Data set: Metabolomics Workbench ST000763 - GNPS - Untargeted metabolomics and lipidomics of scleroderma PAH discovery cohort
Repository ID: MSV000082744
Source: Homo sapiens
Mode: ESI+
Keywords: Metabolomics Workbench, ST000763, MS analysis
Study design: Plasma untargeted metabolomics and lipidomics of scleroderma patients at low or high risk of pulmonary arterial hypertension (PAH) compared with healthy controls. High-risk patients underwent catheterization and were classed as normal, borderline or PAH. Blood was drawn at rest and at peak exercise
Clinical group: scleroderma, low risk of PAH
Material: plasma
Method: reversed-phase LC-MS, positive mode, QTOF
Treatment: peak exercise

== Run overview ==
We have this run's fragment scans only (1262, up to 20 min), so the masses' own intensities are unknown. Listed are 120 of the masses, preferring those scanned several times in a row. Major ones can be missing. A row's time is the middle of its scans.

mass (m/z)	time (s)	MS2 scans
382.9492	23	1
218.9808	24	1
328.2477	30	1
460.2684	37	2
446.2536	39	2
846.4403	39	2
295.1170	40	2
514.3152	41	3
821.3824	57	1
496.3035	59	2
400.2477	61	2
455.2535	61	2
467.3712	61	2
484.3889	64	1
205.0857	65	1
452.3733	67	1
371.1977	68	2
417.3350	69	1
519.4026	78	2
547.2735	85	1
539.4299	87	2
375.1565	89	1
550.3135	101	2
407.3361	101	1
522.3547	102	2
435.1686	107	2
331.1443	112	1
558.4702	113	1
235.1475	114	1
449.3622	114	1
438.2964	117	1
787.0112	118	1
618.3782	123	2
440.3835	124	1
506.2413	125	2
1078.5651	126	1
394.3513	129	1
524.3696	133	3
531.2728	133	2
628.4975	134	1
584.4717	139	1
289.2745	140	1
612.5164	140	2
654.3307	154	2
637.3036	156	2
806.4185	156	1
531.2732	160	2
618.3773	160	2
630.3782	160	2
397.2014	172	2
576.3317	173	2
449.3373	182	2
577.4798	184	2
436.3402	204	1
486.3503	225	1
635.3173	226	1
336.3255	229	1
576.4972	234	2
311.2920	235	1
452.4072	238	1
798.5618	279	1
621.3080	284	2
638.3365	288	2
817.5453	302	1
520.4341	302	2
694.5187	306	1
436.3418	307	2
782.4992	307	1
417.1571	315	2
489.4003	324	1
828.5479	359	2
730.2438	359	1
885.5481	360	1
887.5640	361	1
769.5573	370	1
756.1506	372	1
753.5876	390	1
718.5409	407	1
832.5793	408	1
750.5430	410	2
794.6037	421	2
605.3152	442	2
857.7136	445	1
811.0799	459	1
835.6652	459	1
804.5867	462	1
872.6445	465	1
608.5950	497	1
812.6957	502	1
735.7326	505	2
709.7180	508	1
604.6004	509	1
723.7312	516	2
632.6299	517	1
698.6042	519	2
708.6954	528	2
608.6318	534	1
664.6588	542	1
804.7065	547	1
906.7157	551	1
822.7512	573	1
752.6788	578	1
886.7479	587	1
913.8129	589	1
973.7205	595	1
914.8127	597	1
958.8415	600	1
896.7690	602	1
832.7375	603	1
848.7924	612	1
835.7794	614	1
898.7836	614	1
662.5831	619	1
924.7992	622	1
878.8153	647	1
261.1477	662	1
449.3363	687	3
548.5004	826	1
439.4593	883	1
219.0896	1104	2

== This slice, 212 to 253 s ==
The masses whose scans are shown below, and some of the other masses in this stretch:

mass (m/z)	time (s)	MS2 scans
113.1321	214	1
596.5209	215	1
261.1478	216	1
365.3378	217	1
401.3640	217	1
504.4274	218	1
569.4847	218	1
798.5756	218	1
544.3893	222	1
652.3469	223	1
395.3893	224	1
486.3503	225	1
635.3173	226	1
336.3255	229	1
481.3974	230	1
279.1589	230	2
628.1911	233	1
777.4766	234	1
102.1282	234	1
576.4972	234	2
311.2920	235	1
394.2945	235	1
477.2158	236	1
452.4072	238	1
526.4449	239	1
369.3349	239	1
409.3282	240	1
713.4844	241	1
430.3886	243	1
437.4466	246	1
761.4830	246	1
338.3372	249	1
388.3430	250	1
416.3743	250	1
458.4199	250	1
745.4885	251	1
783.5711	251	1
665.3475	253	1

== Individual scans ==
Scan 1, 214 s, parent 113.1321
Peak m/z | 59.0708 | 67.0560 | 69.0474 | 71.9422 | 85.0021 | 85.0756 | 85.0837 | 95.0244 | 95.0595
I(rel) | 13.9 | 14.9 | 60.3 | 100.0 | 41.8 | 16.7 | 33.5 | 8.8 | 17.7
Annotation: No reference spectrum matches. Formula: undetermined.

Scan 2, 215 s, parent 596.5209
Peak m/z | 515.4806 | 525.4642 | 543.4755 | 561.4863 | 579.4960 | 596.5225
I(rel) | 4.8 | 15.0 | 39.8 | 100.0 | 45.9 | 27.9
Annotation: Likely formula C36H66O5 ([M+NH4]+, ion C36H70NO5+).
Peaks: 515.4806: C35H63O2+; 525.4642: C36H61O2+; 543.4755: C36H63O3+ loss of 2 H2O + NH3; 561.4863: C36H65O4+ loss of H2O + NH3; 579.4960: C36H67O5+ loss of NH3; 596.5225: precursor

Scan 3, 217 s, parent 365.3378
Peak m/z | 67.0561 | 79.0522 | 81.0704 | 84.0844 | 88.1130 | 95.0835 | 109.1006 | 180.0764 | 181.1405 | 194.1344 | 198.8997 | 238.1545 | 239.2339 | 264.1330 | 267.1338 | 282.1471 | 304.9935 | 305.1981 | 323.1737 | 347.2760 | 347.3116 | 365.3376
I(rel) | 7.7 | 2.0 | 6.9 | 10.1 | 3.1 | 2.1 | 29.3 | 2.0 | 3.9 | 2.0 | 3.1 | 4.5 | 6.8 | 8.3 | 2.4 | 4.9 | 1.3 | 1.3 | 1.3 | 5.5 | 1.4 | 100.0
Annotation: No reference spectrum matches. Formula: undetermined. Small ions: 109.1006 C8H13+, 88.1130 C5H14N+, 81.0704 C6H9+.

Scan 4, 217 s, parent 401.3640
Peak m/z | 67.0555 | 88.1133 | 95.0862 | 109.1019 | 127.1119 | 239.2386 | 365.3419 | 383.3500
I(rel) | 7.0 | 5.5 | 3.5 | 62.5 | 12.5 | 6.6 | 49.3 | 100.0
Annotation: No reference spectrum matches. Formula: undetermined. Small ions: 109.1019 C8H13+, 88.1133 C5H14N+.

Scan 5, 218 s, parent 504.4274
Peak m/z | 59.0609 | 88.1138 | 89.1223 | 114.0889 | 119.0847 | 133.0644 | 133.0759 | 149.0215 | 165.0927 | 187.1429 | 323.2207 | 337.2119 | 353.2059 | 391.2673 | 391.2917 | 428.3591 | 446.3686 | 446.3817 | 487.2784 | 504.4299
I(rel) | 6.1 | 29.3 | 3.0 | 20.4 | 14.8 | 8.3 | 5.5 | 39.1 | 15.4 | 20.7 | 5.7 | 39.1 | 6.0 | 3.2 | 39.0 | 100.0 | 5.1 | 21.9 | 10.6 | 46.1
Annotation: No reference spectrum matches. Formula: undetermined. Small ions: 133.0759 C8H9N2+, 59.0609 C2H7N2+.

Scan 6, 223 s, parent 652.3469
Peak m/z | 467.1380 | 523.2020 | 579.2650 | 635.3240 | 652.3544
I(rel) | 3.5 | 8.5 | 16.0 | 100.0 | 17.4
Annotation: Ion formula probably C34H56NO7P2+.
Peaks: 523.2020: C26H37O7P2+; 579.2650: C30H45O7P2+ loss of C4H11N; 635.3240: C34H53O7P2+ loss of NH3; 652.3544: precursor

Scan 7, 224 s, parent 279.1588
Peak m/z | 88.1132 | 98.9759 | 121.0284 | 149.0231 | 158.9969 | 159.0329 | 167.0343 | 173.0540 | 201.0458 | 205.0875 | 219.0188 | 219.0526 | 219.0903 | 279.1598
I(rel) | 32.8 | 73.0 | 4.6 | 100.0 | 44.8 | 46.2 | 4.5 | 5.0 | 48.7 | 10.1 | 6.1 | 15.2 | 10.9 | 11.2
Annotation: Reads as calcium adduct ion (CaC10H27N2O4+).

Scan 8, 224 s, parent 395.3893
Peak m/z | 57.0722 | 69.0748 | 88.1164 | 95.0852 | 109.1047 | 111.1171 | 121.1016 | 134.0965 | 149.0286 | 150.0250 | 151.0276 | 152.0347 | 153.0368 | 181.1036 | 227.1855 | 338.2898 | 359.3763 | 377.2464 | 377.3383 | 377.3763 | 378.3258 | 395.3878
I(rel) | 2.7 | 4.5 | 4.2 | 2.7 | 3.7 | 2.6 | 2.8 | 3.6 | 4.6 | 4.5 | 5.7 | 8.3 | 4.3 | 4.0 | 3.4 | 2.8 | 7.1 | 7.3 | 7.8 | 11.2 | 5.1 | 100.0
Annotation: The ion is C26H51O2+. A better scan would help confirm this.

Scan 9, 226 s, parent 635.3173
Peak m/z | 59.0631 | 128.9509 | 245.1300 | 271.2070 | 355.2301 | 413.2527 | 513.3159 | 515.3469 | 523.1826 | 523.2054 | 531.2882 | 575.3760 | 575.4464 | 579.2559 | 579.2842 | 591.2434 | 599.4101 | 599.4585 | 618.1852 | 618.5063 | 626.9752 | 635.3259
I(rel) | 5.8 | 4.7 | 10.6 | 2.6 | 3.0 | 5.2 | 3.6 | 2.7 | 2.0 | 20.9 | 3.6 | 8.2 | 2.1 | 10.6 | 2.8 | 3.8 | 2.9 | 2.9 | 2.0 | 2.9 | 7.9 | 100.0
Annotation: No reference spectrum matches. Formula: undetermined. Precursor loses C4H8 to 579.2559.

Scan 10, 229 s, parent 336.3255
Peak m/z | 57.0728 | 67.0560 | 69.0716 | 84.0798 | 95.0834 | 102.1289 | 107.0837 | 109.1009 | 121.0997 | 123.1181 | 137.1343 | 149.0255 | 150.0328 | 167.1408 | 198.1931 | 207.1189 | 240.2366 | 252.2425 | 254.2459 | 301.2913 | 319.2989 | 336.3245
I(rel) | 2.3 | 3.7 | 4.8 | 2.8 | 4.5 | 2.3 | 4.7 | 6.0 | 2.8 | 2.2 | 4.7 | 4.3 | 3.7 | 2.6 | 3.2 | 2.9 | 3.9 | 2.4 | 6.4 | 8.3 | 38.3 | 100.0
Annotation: The ion is C22H42NO+. A better scan would help confirm this.
Peaks: 102.1289: C6H16N+; 109.1009: C8H13+; 301.2913: C22H37+ loss of H2O + NH3; 319.2989: C22H39O+ loss of NH3; 336.3245: precursor

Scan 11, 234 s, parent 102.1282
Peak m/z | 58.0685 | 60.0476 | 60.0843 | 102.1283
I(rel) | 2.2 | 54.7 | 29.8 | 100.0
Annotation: Ion formula probably C6H16N+.

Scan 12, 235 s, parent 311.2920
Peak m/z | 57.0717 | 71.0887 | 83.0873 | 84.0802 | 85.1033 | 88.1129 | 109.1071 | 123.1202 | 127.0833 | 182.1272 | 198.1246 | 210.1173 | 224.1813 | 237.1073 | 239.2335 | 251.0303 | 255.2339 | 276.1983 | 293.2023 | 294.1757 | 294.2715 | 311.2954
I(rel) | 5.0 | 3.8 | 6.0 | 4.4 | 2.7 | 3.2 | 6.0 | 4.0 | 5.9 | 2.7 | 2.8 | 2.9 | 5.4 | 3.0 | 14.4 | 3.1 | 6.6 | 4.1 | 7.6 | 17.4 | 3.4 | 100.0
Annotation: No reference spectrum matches. Formula: undetermined. Small ions: 88.1129 C5H14N+, 84.0802 C5H10N+.

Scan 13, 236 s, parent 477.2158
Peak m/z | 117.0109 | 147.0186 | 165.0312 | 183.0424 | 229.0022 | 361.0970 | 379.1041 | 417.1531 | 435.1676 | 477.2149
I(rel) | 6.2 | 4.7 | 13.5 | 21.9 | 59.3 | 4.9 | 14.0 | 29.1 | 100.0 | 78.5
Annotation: Ion formula probably C22H39O7P2+.
Peaks: 165.0312: C5H10O4P+; 229.0022: C5H11O6P2+; 361.0970: C15H23O6P2+; 435.1676: C19H33O7P2+ loss of C3H6; 477.2149: precursor

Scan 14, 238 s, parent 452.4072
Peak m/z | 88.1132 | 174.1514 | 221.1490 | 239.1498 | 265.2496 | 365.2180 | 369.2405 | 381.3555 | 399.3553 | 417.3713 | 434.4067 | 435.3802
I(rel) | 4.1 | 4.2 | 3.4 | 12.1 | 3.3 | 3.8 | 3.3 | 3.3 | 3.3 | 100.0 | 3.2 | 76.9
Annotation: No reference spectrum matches. Formula: undetermined. Precursor loses NH3 to 435.3802, H2O + NH3 to 417.3713.

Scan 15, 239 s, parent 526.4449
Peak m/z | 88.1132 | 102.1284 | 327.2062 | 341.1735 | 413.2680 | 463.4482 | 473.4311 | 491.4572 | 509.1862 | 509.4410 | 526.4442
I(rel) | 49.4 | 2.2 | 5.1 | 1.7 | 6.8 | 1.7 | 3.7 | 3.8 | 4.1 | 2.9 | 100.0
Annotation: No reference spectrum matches. Candidate ion formulas, none certain: C31H60NO5+ 0.65. Small ions: 88.1132 C5H14N+.

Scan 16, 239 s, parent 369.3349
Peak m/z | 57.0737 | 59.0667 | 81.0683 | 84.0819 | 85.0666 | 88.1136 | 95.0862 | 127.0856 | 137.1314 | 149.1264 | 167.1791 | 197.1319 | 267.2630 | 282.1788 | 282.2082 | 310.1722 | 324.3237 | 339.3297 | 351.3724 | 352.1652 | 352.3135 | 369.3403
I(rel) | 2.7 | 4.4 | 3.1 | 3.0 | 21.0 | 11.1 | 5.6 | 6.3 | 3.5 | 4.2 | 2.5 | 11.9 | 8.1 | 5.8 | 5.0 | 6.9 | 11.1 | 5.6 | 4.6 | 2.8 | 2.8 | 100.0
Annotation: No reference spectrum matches. Formula: undetermined. Small ions: 167.1791 C12H23+, 95.0862 C7H11+, 84.0819 C5H10N+.

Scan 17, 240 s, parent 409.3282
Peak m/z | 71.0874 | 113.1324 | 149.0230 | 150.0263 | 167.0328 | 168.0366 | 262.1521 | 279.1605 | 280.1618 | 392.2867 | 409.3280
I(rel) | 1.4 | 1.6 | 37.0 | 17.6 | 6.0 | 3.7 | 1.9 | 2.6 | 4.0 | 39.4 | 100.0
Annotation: The ion is C23H46NaO4+. Another ion of the same compound would help confirm this.

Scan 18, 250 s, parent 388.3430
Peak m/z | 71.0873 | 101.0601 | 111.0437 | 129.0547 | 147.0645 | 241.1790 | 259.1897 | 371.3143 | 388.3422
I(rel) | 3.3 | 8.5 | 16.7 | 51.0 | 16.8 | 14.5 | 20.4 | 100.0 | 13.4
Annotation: [M+NH4]+ of C22H42O4, probably Di(2-ethylhexyl) adipate, CCCCC(CC)COC(=O)CCCCC(=O)OCC(CC)CCCC.
Peaks: 101.0601: C5H9O2+; 111.0437: C6H7O2+; 129.0547: C6H9O3+; 147.0645: C6H11O4+; 259.1897: C14H27O4+ from *OC(=O)CCCCC(=O)OCC(CC)CCCC; 371.3143: C22H43O4+ loss of NH3; 388.3422: precursor
Structure candidates for C22H42O4 [M+NH4]+, most likely first: 0.85 Di(2-ethylhexyl) adipate, CCCCC(CC)COC(=O)CCCCC(=O)OCC(CC)CCCC; 0.07 Dioctyl adipate, CCCCCCCCOC(=O)CCCCC(=O)OCCCCCCCC; 0.08 something else

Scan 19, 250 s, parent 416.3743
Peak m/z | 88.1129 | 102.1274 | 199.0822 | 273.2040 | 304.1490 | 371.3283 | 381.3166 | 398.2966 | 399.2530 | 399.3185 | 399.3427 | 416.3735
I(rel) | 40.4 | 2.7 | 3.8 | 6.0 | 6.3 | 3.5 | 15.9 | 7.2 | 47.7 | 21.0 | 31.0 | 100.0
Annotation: Ion formula probably C24H50NO4+. A better scan would help confirm this.

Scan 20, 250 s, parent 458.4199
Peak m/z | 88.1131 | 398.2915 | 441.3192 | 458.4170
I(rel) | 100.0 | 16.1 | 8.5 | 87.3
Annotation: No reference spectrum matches. Candidate ion formulas, none certain: C27H56NO4+ 0.63. Small ions: 88.1131 C5H14N+.

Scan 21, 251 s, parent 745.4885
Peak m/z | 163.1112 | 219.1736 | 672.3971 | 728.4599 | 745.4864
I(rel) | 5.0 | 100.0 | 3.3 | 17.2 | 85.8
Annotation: [M+NH4]+ of C44H61N3O6; best candidate, uncertain: CC(C)(C)c1cc(Cn2c(=O)n(Cc3cc(C(C)(C)C)c(O)c(C(C)(C)C)c3)c(=O)n(Cc3cc(C(C)(C)C)c(O)c(C(C)(C)C)c3)c2=O)ccc1O. Class: Benzene and substituted derivatives.
Peaks: 163.1112: C11H15O+; 745.4864: precursor
Structure candidates for C44H61N3O6 [M+NH4]+, most likely first: 0.67 CC(C)(C)c1cc(Cn2c(=O)n(Cc3cc(C(C)(C)C)c(O)c(C(C)(C)C)c3)c(=O)n(Cc3cc(C(C)(C)C)c(O)c(C(C)(C)C)c3)c2=O)ccc1O; 0.33 something else

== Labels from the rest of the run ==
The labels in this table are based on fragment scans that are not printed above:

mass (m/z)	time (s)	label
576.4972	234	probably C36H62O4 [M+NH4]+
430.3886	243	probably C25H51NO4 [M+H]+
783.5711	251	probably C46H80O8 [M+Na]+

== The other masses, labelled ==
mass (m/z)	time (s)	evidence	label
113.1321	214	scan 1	no label
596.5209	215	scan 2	probably C36H66O5 [M+NH4]+
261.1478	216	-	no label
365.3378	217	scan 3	no label
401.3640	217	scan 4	no label
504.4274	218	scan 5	no label
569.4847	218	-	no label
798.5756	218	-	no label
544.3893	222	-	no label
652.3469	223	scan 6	tentatively C34H56NO7P2+
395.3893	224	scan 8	probably C26H51O2+
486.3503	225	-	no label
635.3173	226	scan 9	no label
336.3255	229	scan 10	probably C22H42NO+
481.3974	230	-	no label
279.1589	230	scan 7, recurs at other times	probably a calcium adduct ion (perhaps background, or a peak's tail)
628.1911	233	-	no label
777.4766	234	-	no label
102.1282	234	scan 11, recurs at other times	tentatively C6H16N+ (perhaps background, or a peak's tail)
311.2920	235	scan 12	no label
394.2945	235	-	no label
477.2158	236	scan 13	tentatively C22H39O7P2+
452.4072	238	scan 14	no label
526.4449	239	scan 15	no label
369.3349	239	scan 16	no label
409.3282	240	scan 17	probably C23H46NaO4+
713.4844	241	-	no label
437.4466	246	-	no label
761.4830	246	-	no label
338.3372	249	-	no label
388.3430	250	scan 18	likely Di(2-ethylhexyl) adipate, C22H42O4 [M+NH4]+, usually a lab contaminant
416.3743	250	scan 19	tentatively C24H50NO4+
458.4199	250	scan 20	no label
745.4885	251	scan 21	tentatively CC(C)(C)c1cc(Cn2c(=O)n(Cc3cc(C(C)(C)C)c(O)c(C(C)(C)C)c3)c(=O)n(Cc3cc(C(C)(C)C)c(O)c(C(C)(C)C)c3)c2=O)ccc1O, C44H61N3O6 [M+NH4]+, usually a lab contaminant
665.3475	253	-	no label